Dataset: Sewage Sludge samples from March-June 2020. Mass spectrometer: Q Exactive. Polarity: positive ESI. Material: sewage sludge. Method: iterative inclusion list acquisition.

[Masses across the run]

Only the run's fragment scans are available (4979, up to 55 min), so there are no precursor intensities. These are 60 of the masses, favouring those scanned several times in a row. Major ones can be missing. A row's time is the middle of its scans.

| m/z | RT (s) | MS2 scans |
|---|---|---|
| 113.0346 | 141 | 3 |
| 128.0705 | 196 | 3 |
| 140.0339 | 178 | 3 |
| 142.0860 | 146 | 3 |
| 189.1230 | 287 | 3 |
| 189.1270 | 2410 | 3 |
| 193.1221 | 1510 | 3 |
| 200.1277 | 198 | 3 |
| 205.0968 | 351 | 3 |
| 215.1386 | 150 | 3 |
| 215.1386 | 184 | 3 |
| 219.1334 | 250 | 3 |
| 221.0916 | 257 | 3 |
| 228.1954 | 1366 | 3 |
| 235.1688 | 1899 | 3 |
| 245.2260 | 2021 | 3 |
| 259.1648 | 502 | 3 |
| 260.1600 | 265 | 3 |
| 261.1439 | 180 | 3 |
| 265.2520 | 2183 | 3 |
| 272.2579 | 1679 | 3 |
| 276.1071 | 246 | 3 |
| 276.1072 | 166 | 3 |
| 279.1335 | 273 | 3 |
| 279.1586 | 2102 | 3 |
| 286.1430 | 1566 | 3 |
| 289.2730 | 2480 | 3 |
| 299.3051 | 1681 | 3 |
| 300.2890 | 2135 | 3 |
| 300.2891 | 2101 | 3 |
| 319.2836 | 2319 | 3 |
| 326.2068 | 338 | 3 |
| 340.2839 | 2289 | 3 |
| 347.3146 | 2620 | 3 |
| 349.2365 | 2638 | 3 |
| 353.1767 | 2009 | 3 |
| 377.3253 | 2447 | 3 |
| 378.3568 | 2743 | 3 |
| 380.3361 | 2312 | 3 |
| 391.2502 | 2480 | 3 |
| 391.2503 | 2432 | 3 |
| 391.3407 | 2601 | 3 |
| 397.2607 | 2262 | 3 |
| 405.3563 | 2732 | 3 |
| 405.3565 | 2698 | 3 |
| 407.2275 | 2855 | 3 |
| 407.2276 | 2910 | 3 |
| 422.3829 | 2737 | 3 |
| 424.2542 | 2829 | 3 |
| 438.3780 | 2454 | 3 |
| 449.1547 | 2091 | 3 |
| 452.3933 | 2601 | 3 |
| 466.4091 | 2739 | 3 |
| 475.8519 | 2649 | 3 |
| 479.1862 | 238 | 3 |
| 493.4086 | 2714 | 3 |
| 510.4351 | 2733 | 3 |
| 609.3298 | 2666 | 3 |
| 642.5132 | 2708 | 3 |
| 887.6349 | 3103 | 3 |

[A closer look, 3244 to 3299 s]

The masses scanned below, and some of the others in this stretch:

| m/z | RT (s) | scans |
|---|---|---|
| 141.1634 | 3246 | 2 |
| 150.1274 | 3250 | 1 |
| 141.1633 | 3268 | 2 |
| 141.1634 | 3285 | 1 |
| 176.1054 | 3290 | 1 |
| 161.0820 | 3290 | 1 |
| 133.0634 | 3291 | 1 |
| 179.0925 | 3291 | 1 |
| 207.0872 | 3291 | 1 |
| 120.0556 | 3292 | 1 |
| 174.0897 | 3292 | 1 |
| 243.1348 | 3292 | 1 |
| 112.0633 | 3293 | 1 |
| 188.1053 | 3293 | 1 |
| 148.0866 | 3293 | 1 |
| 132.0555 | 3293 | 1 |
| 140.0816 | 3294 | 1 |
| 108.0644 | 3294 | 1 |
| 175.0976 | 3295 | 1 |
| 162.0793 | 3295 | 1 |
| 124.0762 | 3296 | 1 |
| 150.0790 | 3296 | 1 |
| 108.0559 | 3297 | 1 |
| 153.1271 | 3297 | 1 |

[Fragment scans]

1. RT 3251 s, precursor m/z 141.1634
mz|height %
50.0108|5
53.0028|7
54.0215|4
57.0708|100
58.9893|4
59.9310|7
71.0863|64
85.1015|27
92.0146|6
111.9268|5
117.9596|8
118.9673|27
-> The ion is C10H21+. (p = 0.99).
Peaks:
57.0708 = C4H9+ loss of C6H12
71.0863 = C5H11+ loss of C5H10
85.1015 = C6H13+ loss of C4H8

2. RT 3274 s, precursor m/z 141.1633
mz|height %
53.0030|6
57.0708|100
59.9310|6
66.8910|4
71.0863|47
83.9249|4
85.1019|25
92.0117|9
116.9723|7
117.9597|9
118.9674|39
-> The ion is C10H21+. (p = 0.99).
Peaks:
57.0708 = C4H9+ loss of C6H12
71.0863 = C5H11+ loss of C5H10
85.1019 = C6H13+ loss of C4H8

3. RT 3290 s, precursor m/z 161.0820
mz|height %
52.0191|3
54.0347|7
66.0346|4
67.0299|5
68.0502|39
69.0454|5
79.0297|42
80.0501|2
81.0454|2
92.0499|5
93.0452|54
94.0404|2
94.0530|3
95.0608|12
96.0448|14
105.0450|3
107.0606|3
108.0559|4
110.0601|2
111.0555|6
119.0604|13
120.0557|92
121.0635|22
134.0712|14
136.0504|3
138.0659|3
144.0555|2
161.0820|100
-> The ion is C8H9N4+. (p = 1.00).
Peaks:
54.0347 = C3H4N+ loss of C5H5N3
66.0346 = C4H4N+ loss of C4H5N3
67.0299 = C3H3N2+ loss of C5H6N2
68.0502 = C4H6N+ loss of C4H3N3
69.0454 = C3H5N2+ loss of C5H4N2
79.0297 = C4H3N2+ loss of C4H6N2
92.0499 = C6H6N+ loss of C2H3N3
93.0452 = C5H5N2+ loss of C3H4N2
95.0608 = C5H7N2+ loss of C3H2N2
108.0559 = C5H6N3+ loss of C3H3N
119.0604 = C7H7N2+ loss of CH2N2
120.0557 = C6H6N3+ loss of C2H3N
121.0635 = C6H7N3+•
134.0712 = C7H8N3+ loss of HCN
161.0820 = C8H9N4+ precursor

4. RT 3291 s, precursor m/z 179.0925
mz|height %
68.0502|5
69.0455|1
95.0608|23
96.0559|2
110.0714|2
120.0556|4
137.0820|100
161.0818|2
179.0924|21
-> Likely formula C8H10N4O ([M+H]+, ion C8H11N4O+). (p = 0.91).
Peaks:
68.0502 = C4H6N+ loss of C4H5N3O
95.0608 = C5H7N2+ loss of C3H4N2O
137.0820 = C6H9N4+ loss of C2H2O
179.0924 = C8H11N4O+ precursor

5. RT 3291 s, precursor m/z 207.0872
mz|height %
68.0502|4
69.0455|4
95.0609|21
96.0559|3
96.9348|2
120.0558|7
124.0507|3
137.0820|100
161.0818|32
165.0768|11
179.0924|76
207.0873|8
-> The ion is C9H11N4O2+. (p = 0.99).
Peaks:
68.0502 = C4H6N+ loss of C5H5N3O2
95.0609 = C5H7N2+ loss of C4H4N2O2
120.0558 = C6H6N3+ loss of C3H5NO2
137.0820 = C6H9N4+ loss of C3H2O2
161.0818 = C8H9N4+ loss of CH2O2
165.0768 = C7H9N4O+ loss of C2H2O
179.0924 = C8H11N4O+ loss of CO
207.0873 = C9H11N4O2+ precursor

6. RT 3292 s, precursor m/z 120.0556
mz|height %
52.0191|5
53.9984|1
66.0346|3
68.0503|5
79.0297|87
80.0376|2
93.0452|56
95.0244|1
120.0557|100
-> The ion is C6H6N3+. (p = 1.00).
Peaks:
52.0191 = C3H2N+ loss of C3H4N2
79.0297 = C4H3N2+ loss of C2H3N
93.0452 = C5H5N2+ loss of HCN
120.0557 = C6H6N3+ precursor

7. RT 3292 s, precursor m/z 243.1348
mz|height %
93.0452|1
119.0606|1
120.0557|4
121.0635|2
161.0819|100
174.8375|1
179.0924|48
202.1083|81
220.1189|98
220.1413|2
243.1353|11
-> The ion is C12H15N6+. Another ion of the same compound would help confirm this. (p = 0.98).
Peaks:
120.0557 = C6H6N3+ loss of C6H9N3
161.0819 = C8H9N4+ loss of C4H6N2
202.1083 = C10H12N5+ loss of C2H3N
243.1353 = C12H15N6+ precursor

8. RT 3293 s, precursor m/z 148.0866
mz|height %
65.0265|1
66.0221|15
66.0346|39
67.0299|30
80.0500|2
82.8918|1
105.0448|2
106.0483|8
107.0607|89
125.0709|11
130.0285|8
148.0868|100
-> The ion is C8H10N3+. (p = 1.00).
Peaks:
66.0221 = C3H2N2+•
66.0346 = C4H4N+ loss of C4H6N2
67.0299 = C3H3N2+ loss of C5H7N
107.0607 = C6H7N2+ loss of C2H3N
148.0868 = C8H10N3+ precursor

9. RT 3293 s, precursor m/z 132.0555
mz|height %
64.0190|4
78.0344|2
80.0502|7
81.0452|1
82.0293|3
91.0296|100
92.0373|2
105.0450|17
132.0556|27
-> The ion is C7H6N3+. (p = 1.00).
Peaks:
91.0296 = C5H3N2+ loss of C2H3N
105.0450 = C6H5N2+ loss of HCN
132.0556 = C7H6N3+ precursor

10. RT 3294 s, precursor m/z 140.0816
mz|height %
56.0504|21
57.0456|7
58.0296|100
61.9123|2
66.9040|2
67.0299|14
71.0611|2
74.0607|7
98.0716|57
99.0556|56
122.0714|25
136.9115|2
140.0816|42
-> The ion is C6H10N3O+. (p = 1.00).
Peaks:
56.0504 = C3H6N+ loss of C3H4N2O
57.0456 = C2H5N2+ loss of C4H5NO
58.0296 = C2H4NO+ loss of C4H6N2
67.0299 = C3H3N2+ loss of C3H7NO
74.0607 = C3H8NO+ loss of C3H2N2
98.0716 = C4H8N3+ loss of C2H2O
99.0556 = C4H7N2O+ loss of C2H3N
122.0714 = C6H8N3+ loss of H2O
140.0816 = C6H10N3O+ precursor

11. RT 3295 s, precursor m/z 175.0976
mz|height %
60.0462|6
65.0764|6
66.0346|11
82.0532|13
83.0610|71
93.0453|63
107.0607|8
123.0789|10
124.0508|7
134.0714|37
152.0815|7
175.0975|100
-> The ion is C9H11N4+. (p = 1.00).
Peaks:
66.0346 = C4H4N+ loss of C5H7N3
83.0610 = C4H7N2+ loss of C5H4N2
93.0453 = C5H5N2+ loss of C4H6N2
107.0607 = C6H7N2+ loss of C3H4N2
123.0789 = C6H9N3+•
134.0714 = C7H8N3+ loss of C2H3N
175.0975 = C9H11N4+ precursor

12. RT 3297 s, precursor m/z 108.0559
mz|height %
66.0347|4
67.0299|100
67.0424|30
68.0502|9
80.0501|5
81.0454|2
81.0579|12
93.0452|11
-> The ion is C5H6N3+. (p = 0.97).
Peaks:
67.0299 = C3H3N2+ loss of C2H3N
68.0502 = C4H6N+ loss of CN2

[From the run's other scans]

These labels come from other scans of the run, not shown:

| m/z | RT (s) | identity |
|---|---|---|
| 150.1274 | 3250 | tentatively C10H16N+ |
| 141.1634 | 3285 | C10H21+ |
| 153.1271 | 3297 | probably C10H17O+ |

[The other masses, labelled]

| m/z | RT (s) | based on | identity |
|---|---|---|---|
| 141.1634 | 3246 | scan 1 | C10H21+ |
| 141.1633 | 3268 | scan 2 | C10H21+ |
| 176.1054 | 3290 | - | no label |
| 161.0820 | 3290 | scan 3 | C8H9N4+ |
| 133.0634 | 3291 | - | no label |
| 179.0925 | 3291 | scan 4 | probably C8H10N4O [M+H]+ |
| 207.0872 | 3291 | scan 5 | C9H11N4O2+ |
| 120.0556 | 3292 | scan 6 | C6H6N3+ |
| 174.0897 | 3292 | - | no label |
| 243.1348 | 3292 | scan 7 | probably C12H15N6+ |
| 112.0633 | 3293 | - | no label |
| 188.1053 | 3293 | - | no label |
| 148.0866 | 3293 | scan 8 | C8H10N3+ |
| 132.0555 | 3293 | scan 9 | C7H6N3+ |
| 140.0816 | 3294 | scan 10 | C6H10N3O+ |
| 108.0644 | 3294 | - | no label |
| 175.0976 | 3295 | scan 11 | C9H11N4+ |
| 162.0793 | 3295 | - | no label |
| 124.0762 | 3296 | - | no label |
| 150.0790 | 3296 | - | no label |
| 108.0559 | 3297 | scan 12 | C5H6N3+ |